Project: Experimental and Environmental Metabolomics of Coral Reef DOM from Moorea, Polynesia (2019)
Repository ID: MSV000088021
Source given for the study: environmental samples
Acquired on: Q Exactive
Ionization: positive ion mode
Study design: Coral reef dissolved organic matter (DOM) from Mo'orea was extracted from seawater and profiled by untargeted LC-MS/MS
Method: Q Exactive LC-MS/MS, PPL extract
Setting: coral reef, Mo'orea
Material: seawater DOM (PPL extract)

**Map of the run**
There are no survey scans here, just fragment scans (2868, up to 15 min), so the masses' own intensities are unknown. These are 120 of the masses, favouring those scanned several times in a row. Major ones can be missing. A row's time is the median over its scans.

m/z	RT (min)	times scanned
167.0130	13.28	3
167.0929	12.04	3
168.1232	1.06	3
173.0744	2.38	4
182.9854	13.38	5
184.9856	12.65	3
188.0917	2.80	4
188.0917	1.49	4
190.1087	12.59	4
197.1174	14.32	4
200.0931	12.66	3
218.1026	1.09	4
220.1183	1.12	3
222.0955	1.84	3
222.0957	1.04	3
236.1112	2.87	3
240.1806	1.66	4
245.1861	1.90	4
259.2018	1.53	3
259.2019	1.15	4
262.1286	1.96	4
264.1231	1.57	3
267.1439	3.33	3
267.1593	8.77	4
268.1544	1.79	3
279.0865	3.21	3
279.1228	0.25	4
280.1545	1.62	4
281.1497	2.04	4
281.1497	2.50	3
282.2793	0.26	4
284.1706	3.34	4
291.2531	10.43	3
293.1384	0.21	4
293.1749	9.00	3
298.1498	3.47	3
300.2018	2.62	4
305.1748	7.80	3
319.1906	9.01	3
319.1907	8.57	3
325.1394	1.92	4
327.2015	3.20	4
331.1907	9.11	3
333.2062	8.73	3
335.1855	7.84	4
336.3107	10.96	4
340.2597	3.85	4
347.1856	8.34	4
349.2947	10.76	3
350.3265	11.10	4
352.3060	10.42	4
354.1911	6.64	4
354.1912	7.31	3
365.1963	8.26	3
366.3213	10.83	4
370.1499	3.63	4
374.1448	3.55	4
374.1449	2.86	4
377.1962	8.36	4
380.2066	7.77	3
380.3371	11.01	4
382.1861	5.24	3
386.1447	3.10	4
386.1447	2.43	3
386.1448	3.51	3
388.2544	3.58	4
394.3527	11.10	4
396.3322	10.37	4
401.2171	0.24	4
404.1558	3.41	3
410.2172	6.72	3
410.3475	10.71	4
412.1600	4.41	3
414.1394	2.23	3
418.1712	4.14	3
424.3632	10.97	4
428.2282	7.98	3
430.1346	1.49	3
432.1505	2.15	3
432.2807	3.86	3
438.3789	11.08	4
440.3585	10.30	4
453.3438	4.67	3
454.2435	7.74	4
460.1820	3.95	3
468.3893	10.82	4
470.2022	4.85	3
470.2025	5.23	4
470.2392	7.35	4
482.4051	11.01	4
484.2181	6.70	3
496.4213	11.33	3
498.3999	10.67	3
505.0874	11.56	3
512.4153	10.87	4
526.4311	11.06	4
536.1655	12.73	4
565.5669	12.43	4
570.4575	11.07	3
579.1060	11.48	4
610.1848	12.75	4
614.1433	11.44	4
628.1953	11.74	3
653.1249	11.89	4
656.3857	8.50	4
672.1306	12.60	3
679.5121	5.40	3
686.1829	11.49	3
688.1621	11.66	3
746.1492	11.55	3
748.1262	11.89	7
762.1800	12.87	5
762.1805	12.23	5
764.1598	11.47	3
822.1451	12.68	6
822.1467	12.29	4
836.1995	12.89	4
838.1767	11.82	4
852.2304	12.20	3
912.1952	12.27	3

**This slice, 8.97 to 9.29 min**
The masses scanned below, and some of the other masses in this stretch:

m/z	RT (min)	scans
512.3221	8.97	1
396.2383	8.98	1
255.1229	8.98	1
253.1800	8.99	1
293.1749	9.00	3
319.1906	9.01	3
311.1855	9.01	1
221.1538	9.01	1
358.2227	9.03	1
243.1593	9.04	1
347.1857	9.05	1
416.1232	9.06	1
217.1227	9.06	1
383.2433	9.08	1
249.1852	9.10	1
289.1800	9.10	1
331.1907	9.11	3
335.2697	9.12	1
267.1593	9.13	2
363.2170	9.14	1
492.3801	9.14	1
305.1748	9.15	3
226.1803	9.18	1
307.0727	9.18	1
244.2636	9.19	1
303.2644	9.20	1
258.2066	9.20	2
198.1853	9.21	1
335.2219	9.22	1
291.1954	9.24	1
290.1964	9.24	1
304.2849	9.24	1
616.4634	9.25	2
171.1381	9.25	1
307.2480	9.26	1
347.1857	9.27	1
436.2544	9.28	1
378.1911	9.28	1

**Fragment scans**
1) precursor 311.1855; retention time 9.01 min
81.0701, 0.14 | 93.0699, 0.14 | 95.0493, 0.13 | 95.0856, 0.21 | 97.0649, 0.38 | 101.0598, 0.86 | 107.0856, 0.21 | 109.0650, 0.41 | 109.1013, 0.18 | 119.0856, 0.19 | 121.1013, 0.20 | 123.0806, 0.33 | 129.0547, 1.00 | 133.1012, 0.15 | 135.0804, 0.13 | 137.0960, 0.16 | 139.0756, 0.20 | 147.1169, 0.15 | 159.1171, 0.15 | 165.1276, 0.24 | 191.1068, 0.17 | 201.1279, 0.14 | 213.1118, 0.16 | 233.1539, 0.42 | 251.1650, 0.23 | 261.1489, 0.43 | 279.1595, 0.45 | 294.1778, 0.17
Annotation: Likely formula C17H26O5 ([M+H]+, ion C17H27O5+).
Assigned peaks: 81.0701 C6H9+; 93.0699 C7H9+; 95.0493 C6H7O+; 95.0856 C7H11+; 97.0649 C6H9O+; 101.0598 C5H9O2+; 107.0856 C8H11+; 109.0650 C7H9O+; 109.1013 C8H13+; 119.0856 C9H11+; 121.1013 C9H13+; 123.0806 C8H11O+; 129.0547 C6H9O3+; 133.1012 C10H13+; 135.0804 C9H11O+; 137.0960 C9H13O+; 139.0756 C8H11O2+; 147.1169 C11H15+; 159.1171 C12H15+; 165.1276 C11H17O+; 191.1068 C12H15O2+; 201.1279 C14H17O+; 213.1118 C11H17O4+ (C6H10O lost); 233.1539 C15H21O2+ (C2H6O3 lost); 251.1650 C15H23O3+ (C2H4O2 lost); 261.1489 C16H21O3+; 279.1595 C16H23O4+ (CH4O lost)

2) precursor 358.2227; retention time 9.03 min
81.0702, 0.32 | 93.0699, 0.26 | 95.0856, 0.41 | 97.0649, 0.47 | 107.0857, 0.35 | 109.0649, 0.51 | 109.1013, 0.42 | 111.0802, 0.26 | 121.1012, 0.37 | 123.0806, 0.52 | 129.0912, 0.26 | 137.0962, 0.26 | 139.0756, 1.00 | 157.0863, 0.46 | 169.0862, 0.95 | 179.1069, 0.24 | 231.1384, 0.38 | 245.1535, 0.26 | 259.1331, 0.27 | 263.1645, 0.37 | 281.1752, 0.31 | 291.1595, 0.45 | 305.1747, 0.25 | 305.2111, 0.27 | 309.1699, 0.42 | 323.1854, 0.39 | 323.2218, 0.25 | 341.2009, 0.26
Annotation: Likely formula C18H28O6 ([M+NH4]+, ion C18H32NO6+).
Assigned peaks: 81.0702 C6H9+; 93.0699 C7H9+; 95.0856 C7H11+; 97.0649 C6H9O+; 107.0857 C8H11+; 109.0649 C7H9O+; 109.1013 C8H13+; 111.0802 C7H11O+; 121.1012 C9H13+; 123.0806 C8H11O+; 129.0912 C7H13O2+; 137.0962 C9H13O+; 139.0756 C8H11O2+; 157.0863 C8H13O3+; 169.0862 C9H13O3+; 179.1069 C11H15O2+; 231.1384 C15H19O2+; 245.1535 C16H21O2+; 259.1331 C16H19O3+; 263.1645 C16H23O3+; 281.1752 C16H25O4+ (C2H7NO2 lost); 291.1595 C17H23O4+; 305.1747 C18H25O4+ (2 H2O + NH3 lost); 309.1699 C17H25O5+; 323.1854 C18H27O5+ (H2O + NH3 lost)

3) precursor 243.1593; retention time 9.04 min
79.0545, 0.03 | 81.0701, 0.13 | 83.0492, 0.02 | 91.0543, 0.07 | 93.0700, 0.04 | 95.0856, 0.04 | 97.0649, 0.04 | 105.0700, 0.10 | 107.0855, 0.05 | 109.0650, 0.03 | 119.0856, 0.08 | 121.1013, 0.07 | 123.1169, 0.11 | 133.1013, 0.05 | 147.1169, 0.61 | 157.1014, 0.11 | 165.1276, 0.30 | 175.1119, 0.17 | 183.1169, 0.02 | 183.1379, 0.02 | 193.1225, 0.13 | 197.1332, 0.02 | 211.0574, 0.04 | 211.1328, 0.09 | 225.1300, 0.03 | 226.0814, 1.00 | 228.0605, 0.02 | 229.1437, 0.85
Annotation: Likely formula C13H22O4 ([M+H]+, ion C13H23O4+).
Assigned peaks: 81.0701 C6H9+; 91.0543 C7H7+; 97.0649 C6H9O+; 105.0700 C8H9+; 107.0855 C8H11+; 119.0856 C9H11+; 121.1013 C9H13+; 123.1169 C9H15+; 133.1013 C10H13+; 147.1169 C11H15+; 157.1014 C12H13+; 165.1276 C11H17O+ (C2H6O3 lost); 175.1119 C12H15O+; 193.1225 C12H17O2+; 211.1328 C12H19O3+ (CH4O lost); 229.1437 C12H21O4+ (CH2 lost)

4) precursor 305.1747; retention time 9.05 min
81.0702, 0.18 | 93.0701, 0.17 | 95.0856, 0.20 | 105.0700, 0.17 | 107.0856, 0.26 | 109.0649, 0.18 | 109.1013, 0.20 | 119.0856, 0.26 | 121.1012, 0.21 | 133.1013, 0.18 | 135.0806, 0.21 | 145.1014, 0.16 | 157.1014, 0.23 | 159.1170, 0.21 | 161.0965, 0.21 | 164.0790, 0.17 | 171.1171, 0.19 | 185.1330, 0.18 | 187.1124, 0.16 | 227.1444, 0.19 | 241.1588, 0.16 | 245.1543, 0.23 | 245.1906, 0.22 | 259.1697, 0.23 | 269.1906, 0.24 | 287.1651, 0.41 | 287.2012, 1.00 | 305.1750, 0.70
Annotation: The ion is C18H25O4+.
Assigned peaks: 81.0702 C6H9+; 93.0701 C7H9+; 95.0856 C7H11+; 105.0700 C8H9+; 107.0856 C8H11+; 109.0649 C7H9O+; 109.1013 C8H13+; 119.0856 C9H11+; 121.1012 C9H13+; 133.1013 C10H13+; 135.0806 C9H11O+; 145.1014 C11H13+; 157.1014 C12H13+; 159.1170 C12H15+; 161.0965 C11H13O+; 171.1171 C13H15+; 185.1330 C14H17+; 187.1124 C13H15O+; 241.1588 C17H21O+ (CH2O2 + H2O lost); 245.1543 C16H21O2+ (C2H4O2 lost); 259.1697 C17H23O2+ (CH2O2 lost); 287.1651 C18H23O3+ (H2O lost); 305.1750 C18H25O4+ precursor

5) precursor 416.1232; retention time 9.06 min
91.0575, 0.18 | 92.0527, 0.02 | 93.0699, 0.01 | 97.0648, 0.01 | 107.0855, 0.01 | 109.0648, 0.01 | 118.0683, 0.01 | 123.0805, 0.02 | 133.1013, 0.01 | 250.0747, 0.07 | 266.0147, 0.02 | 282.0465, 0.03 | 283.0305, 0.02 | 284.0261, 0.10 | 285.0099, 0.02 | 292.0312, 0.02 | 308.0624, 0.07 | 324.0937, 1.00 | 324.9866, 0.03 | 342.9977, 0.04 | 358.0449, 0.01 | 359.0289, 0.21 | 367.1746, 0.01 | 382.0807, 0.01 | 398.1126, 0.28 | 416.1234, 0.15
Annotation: Mass differences fit H2O to 398.1126. No formula scored well. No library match.

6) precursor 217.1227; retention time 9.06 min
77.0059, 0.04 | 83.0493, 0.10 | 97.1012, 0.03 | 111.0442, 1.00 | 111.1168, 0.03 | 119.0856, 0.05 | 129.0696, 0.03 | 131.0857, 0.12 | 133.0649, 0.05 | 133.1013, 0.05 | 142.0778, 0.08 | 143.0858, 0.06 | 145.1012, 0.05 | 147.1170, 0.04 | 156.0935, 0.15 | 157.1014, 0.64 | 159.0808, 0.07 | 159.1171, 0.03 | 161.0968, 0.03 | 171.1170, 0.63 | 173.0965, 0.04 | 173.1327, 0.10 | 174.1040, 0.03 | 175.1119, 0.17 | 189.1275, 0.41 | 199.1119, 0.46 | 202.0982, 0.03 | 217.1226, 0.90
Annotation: The ion is C14H17O2+.
Assigned peaks: 83.0493 C5H7O+; 111.0442 C6H7O2+; 119.0856 C9H11+ (C5H6O2 lost); 131.0857 C10H11+ (C4H6O2 lost); 133.0649 C9H9O+ (C5H8O lost); 133.1013 C10H13+ (C4H4O2 lost); 143.0858 C11H11+ (C3H6O2 lost); 145.1012 C11H13+ (C3H4O2 lost); 156.0935 C12H12+•; 157.1014 C12H13+ (C2H4O2 lost); 159.0808 C11H11O+ (C3H6O lost); 171.1170 C13H15+ (CH2O2 lost); 173.0965 C12H13O+ (C2H4O lost); 173.1327 C13H17+ (CO2 lost); 175.1119 C12H15O+ (C2H2O lost); 189.1275 C13H17O+ (CO lost); 199.1119 C14H15O+ (H2O lost); 217.1226 C14H17O2+ precursor

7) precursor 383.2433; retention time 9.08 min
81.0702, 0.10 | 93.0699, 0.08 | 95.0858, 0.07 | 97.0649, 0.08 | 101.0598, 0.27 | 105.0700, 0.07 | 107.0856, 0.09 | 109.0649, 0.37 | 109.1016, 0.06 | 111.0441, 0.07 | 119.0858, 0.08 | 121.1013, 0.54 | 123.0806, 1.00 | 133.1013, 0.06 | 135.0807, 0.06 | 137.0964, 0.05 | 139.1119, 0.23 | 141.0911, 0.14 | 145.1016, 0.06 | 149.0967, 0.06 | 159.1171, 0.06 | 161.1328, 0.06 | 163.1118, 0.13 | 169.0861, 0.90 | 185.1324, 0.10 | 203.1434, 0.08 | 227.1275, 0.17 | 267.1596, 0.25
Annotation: Likely formula C21H34O6 ([M+H]+, ion C21H35O6+).
Assigned peaks: 81.0702 C6H9+; 93.0699 C7H9+; 95.0858 C7H11+; 97.0649 C6H9O+; 101.0598 C5H9O2+; 105.0700 C8H9+; 107.0856 C8H11+; 109.0649 C7H9O+; 109.1016 C8H13+; 111.0441 C6H7O2+; 119.0858 C9H11+; 121.1013 C9H13+; 123.0806 C8H11O+; 133.1013 C10H13+; 135.0807 C9H11O+; 137.0964 C9H13O+; 139.1119 C9H15O+; 141.0911 C8H13O2+; 145.1016 C11H13+; 149.0967 C10H13O+; 159.1171 C12H15+; 161.1328 C12H17+; 163.1118 C11H15O+; 169.0861 C9H13O3+; 185.1324 C14H17+; 203.1434 C14H19O+; 227.1275 C12H19O4+; 267.1596 C15H23O4+

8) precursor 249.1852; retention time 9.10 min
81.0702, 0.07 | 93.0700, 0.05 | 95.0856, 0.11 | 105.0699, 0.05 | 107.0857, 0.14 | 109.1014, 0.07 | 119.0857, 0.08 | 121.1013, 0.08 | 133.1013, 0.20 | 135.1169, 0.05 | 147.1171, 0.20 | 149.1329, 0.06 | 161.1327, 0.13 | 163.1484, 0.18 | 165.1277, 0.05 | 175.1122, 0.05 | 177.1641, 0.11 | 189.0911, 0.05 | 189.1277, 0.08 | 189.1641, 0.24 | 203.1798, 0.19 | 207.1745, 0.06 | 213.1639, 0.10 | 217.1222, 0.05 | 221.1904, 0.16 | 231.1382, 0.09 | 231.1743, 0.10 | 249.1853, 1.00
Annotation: The ion is C16H25O2+.
Assigned peaks: 81.0702 C6H9+; 93.0700 C7H9+; 95.0856 C7H11+; 105.0699 C8H9+; 107.0857 C8H11+; 109.1014 C8H13+; 119.0857 C9H11+; 121.1013 C9H13+; 133.1013 C10H13+; 135.1169 C10H15+; 147.1171 C11H15+; 149.1329 C11H17+; 161.1327 C12H17+ (C4H8O2 lost); 163.1484 C12H19+ (C4H6O2 lost); 165.1277 C11H17O+ (C5H8O lost); 175.1122 C12H15O+ (C4H10O lost); 177.1641 C13H21+ (C3H4O2 lost); 189.1277 C13H17O+ (C3H8O lost); 189.1641 C14H21+ (C2H4O2 lost); 203.1798 C15H23+ (CH2O2 lost); 207.1745 C14H23O+ (C2H2O lost); 213.1639 C16H21+ (2 H2O lost); 221.1904 C15H25O+ (CO lost); 231.1743 C16H23O+ (H2O lost); 249.1853 C16H25O2+ precursor

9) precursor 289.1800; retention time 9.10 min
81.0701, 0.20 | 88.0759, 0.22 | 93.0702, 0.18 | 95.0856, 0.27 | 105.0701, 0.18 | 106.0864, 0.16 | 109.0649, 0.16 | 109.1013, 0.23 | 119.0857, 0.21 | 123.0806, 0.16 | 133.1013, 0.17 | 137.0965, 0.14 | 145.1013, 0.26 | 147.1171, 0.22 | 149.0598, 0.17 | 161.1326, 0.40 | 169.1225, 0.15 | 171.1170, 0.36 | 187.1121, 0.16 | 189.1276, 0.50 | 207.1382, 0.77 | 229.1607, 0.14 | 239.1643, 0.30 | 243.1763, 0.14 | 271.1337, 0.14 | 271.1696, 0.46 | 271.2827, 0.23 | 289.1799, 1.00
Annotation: The ion is C18H25O3+.
Assigned peaks: 81.0701 C6H9+; 93.0702 C7H9+; 95.0856 C7H11+; 105.0701 C8H9+; 109.0649 C7H9O+; 109.1013 C8H13+; 119.0857 C9H11+; 123.0806 C8H11O+; 133.1013 C10H13+; 137.0965 C9H13O+; 145.1013 C11H13+; 147.1171 C11H15+; 149.0598 C9H9O2+; 161.1326 C12H17+; 169.1225 C10H17O2+; 171.1170 C13H15+; 187.1121 C13H15O+; 189.1276 C13H17O+; 207.1382 C13H19O2+ (C5H6O lost); 239.1643 C14H23O3+ (C4H2 lost); 271.1696 C18H23O2+ (H2O lost); 289.1799 C18H25O3+ precursor

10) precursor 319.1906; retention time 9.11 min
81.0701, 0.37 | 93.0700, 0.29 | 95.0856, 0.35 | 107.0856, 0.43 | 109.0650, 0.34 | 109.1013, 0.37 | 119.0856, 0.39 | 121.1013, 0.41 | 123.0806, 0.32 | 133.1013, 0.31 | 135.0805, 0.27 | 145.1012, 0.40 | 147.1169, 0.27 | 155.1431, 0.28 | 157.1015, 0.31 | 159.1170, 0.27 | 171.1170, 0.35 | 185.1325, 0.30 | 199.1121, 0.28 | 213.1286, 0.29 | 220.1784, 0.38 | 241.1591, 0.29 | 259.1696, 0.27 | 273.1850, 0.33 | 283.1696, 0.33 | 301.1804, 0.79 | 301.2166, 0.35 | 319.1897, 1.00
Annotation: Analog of parthenolide (C=C1C(=O)OC2C1CCC(C)=CCCC1(C)OC21); mass difference +70.0419, +C4H6O. Formula C19H26O4, [M+H]+. Treat the relationship as a lead only.
Assigned peaks: 81.0701 C6H9+; 93.0700 C7H9+; 95.0856 C7H11+; 107.0856 C8H11+; 109.0650 C7H9O+; 109.1013 C8H13+; 119.0856 C9H11+; 121.1013 C9H13+; 123.0806 C8H11O+; 133.1013 C10H13+; 145.1012 C11H13+; 147.1169 C11H15+; 157.1015 C12H13+; 159.1170 C12H15+; 171.1170 C13H15+; 185.1325 C14H17+; 199.1121 C14H15O+; 213.1286 C15H17O+; 241.1591 C17H21O+ (C2H6O3 lost); 259.1696 C17H23O2+ (C2H4O2 lost); 273.1850 C18H25O2+ (CH2O2 lost); 283.1696 C19H23O2+ (2 H2O lost); 301.1804 C19H25O3+ (H2O lost); 319.1897 C19H27O4+ precursor

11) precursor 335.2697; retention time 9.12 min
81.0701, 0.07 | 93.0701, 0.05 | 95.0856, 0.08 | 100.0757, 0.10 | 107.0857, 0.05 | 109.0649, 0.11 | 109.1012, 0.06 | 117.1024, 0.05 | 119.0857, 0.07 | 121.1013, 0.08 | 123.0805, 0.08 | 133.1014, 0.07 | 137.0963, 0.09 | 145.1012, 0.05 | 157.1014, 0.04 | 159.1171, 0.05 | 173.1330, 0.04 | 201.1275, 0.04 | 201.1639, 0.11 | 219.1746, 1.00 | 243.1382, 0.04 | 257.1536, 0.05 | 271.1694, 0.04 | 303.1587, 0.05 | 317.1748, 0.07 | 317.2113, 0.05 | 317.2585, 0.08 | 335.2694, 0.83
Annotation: Tentative composition C20H35N2O2+.
Assigned peaks: 81.0701 C6H9+; 93.0701 C7H9+; 95.0856 C7H11+; 100.0757 C5H10NO+; 107.0857 C8H11+; 109.0649 C7H9O+; 109.1012 C8H13+; 117.1024 C5H13N2O+; 119.0857 C9H11+; 121.1013 C9H13+; 123.0805 C8H11O+; 133.1014 C10H13+; 137.0963 C9H13O+; 145.1012 C11H13+; 157.1014 C12H13+; 159.1171 C12H15+; 173.1330 C13H17+; 201.1639 C15H21+; 219.1746 C15H23O+; 317.2585 C20H33N2O+ (H2O lost); 335.2694 C20H35N2O2+ precursor

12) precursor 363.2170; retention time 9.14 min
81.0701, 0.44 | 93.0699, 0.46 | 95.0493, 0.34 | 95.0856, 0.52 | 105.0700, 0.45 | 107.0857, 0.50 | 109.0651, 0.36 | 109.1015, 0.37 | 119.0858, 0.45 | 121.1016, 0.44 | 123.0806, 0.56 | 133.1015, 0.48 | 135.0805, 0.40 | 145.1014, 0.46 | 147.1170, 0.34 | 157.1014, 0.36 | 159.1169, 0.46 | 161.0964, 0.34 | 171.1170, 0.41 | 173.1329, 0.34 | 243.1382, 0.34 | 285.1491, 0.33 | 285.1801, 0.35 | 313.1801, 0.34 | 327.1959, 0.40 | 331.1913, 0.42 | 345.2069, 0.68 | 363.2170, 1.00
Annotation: Likely formula C21H30O5 ([M+H]+, ion C21H31O5+).
Assigned peaks: 81.0701 C6H9+; 93.0699 C7H9+; 95.0493 C6H7O+; 95.0856 C7H11+; 105.0700 C8H9+; 107.0857 C8H11+; 109.0651 C7H9O+; 109.1015 C8H13+; 119.0858 C9H11+; 121.1016 C9H13+; 123.0806 C8H11O+; 133.1015 C10H13+; 135.0805 C9H11O+; 145.1014 C11H13+; 147.1170 C11H15+; 157.1014 C12H13+; 159.1169 C12H15+; 161.0964 C11H13O+; 171.1170 C13H15+; 173.1329 C13H17+; 243.1382 C16H19O2+; 285.1491 C18H21O3+; 313.1801 C20H25O3+; 327.1959 C21H27O3+ (2 H2O lost); 331.1913 C20H27O4+ (CH4O lost); 345.2069 C21H29O4+ (H2O lost); 363.2170 C21H31O5+ precursor

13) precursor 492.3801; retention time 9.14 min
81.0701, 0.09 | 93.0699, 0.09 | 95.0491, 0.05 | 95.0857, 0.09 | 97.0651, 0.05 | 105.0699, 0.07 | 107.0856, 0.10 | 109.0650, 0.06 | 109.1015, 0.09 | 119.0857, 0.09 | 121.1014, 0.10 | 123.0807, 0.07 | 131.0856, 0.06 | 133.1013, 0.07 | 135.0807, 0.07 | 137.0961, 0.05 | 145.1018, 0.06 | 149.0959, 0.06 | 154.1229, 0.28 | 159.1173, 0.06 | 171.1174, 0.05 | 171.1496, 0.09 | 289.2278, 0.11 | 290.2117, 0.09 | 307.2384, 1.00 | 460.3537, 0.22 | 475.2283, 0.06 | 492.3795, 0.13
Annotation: Likely formula C28H49N3O4 ([M+H]+, ion C28H50N3O4+).
Assigned peaks: 81.0701 C6H9+; 93.0699 C7H9+; 95.0491 C6H7O+; 95.0857 C7H11+; 97.0651 C6H9O+; 105.0699 C8H9+; 107.0856 C8H11+; 109.0650 C7H9O+; 109.1015 C8H13+; 119.0857 C9H11+; 121.1014 C9H13+; 123.0807 C8H11O+; 131.0856 C10H11+; 133.1013 C10H13+; 135.0807 C9H11O+; 137.0961 C9H13O+; 145.1018 C11H13+; 149.0959 C10H13O+; 154.1229 C9H16NO+; 159.1173 C12H15+; 171.1174 C13H15+; 171.1496 C9H19N2O+; 289.2278 C18H29N2O+; 290.2117 C18H28NO2+; 307.2384 C18H31N2O2+; 460.3537 C27H46N3O3+ (CH4O lost); 492.3795 C28H50N3O4+ precursor

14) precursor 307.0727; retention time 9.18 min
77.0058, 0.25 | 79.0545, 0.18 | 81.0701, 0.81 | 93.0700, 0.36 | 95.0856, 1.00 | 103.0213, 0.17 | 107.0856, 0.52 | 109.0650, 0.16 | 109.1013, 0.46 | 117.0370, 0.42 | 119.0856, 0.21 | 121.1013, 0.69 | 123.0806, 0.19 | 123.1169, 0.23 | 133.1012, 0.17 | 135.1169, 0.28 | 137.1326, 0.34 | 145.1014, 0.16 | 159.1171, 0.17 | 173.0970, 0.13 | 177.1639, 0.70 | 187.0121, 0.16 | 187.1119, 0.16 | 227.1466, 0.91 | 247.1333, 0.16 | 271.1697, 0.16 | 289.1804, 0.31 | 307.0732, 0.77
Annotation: Small ions: 159.1171 C12H15+, 145.1014 C11H13+, 133.1012 C10H13+, 123.0806 C8H11O+, 121.1013 C9H13+, 119.0856 C9H11+, 109.1013 C8H13+, 109.0650 C7H9O+, 107.0856 C8H11+, 95.0856 C7H11+, 93.0700 C7H9+, 81.0701 C6H9+, 79.0545 C6H7+. No formula scored well. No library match.

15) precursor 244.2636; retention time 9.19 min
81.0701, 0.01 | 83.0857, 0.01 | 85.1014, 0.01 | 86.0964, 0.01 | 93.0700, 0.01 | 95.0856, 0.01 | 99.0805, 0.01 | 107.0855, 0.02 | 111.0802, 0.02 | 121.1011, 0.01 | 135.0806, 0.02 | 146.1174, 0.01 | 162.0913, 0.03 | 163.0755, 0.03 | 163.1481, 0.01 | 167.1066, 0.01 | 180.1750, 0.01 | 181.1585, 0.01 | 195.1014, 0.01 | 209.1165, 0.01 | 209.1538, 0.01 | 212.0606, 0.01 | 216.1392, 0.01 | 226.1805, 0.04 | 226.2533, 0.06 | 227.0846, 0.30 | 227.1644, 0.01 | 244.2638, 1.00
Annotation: Tentative composition C15H34NO+.

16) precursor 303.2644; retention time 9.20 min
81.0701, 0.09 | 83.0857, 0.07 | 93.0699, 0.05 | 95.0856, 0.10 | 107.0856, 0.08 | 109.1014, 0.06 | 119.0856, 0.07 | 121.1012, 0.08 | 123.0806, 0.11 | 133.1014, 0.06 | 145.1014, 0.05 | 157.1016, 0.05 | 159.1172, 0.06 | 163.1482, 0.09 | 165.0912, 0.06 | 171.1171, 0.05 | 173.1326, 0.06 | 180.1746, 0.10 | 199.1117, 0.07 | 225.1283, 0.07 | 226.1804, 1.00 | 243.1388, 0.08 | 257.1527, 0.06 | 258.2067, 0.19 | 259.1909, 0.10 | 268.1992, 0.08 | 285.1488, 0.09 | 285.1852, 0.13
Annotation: Tentative composition C16H35N2O3+.
Assigned peaks: 81.0701 C6H9+; 83.0857 C6H11+; 93.0699 C7H9+; 95.0856 C7H11+; 107.0856 C8H11+; 109.1014 C8H13+; 119.0856 C9H11+; 121.1012 C9H13+; 123.0806 C8H11O+; 133.1014 C10H13+; 145.1014 C11H13+; 157.1016 C12H13+; 159.1172 C12H15+; 163.1482 C12H19+; 165.0912 C10H13O2+; 226.1804 C13H24NO2+; 258.2067 C14H28NO3+ (C2H7N lost)

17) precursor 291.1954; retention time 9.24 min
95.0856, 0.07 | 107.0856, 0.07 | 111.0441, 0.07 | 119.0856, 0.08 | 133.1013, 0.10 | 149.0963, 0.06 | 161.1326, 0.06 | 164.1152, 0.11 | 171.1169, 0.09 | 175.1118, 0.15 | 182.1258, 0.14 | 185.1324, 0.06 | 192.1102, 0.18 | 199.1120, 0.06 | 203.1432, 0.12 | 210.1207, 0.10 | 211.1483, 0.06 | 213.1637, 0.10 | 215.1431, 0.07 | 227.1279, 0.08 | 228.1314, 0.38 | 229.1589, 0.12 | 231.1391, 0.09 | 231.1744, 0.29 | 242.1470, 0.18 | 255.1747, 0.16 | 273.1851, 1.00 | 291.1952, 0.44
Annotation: Likely formula C18H26O3 ([M+H]+, ion C18H27O3+).
Assigned peaks: 95.0856 C7H11+; 107.0856 C8H11+; 111.0441 C6H7O2+; 119.0856 C9H11+; 133.1013 C10H13+; 149.0963 C10H13O+; 161.1326 C12H17+; 171.1169 C13H15+; 175.1118 C12H15O+; 185.1324 C14H17+; 203.1432 C14H19O+ (C4H8O2 lost); 211.1483 C16H19+; 213.1637 C16H21+ (C2H6O3 lost); 215.1431 C15H19O+ (C3H8O2 lost); 229.1589 C16H21O+ (C2H6O2 lost); 231.1391 C15H19O2+ (C3H8O lost); 231.1744 C16H23O+ (C2H4O2 lost); 255.1747 C18H23O+ (2 H2O lost); 273.1851 C18H25O2+ (H2O lost); 291.1952 C18H27O3+ precursor

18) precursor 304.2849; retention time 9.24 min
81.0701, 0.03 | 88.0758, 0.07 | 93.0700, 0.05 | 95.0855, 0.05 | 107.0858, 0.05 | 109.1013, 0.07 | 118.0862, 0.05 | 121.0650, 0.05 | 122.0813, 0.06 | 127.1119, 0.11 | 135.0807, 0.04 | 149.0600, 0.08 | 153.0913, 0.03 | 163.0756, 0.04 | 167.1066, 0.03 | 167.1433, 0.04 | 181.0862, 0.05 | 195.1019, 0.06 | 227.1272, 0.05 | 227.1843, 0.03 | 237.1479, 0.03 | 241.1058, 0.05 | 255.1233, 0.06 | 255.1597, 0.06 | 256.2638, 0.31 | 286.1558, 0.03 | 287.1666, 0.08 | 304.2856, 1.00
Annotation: Tentative composition C17H38NO3+.
Assigned peaks: 81.0701 C6H9+; 88.0758 C4H10NO+; 93.0700 C7H9+; 95.0855 C7H11+; 107.0858 C8H11+; 109.1013 C8H13+; 118.0862 C5H12NO2+; 122.0813 C4H12NO3+; 127.1119 C8H15O+; 167.1433 C11H19O+; 256.2638 C16H34NO+ (CH4O2 lost); 304.2856 C17H38NO3+ precursor

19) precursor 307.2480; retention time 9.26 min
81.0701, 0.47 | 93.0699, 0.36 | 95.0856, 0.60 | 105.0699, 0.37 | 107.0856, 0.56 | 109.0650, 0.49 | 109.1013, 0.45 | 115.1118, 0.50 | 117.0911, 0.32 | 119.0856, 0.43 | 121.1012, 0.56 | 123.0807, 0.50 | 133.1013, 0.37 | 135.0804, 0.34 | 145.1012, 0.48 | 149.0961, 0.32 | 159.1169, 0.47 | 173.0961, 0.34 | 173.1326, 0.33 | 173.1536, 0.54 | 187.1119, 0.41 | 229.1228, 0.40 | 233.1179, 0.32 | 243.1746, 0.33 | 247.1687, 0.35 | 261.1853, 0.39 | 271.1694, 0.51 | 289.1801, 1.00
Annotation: Likely formula C16H34O5 ([M+H]+, ion C16H35O5+).
Assigned peaks: 81.0701 C6H9+; 93.0699 C7H9+; 95.0856 C7H11+; 105.0699 C8H9+; 107.0856 C8H11+; 109.0650 C7H9O+; 109.1013 C8H13+; 115.1118 C7H15O+; 117.0911 C6H13O2+; 119.0856 C9H11+; 121.1012 C9H13+; 123.0807 C8H11O+; 133.1013 C10H13+; 135.0804 C9H11O+; 145.1012 C11H13+; 149.0961 C10H13O+; 159.1169 C12H15+; 173.1536 C10H21O2+
Ranked candidates for C16H34O5 [M+H]+: CCCCOCC(C)OCC(C)OCC(C)OCC(C)O 9%; 2-[2-[2-(2-butoxypropoxy)propoxy]propoxy]propan-1-ol, CCCCOC(C)COC(C)COC(C)COC(C)CO 3%; none of these 88%

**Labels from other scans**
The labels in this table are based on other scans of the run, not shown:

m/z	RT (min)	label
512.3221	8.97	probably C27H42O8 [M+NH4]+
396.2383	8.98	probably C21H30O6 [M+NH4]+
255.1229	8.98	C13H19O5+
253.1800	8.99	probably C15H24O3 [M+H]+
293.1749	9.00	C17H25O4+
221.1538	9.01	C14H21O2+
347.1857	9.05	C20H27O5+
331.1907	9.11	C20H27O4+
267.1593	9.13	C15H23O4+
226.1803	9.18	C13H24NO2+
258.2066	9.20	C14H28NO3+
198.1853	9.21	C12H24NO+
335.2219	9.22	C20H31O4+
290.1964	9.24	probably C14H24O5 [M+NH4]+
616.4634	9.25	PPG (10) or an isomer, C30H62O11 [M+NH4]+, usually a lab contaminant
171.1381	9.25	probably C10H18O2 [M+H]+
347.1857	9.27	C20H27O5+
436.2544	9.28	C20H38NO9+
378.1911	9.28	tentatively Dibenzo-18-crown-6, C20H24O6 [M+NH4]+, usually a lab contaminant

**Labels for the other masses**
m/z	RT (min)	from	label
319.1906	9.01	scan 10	probably C19H26O4 [M+H]+
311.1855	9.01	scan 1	probably C17H26O5 [M+H]+
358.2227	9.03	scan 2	probably C18H28O6 [M+NH4]+
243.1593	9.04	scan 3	probably C13H22O4 [M+H]+
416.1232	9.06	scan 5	unknown
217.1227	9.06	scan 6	C14H17O2+
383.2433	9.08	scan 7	probably C21H34O6 [M+H]+
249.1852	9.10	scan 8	C16H25O2+
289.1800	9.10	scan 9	C18H25O3+
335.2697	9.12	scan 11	tentatively C20H35N2O2+
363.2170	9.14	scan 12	probably C21H30O5 [M+H]+
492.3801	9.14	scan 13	probably C28H49N3O4 [M+H]+
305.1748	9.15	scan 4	C18H25O4+
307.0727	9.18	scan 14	unknown
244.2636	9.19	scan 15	tentatively C15H34NO+
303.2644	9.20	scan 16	tentatively C16H35N2O3+
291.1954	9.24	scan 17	probably C18H26O3 [M+H]+
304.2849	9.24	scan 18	tentatively C17H38NO3+
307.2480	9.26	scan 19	probably C16H34O5 [M+H]+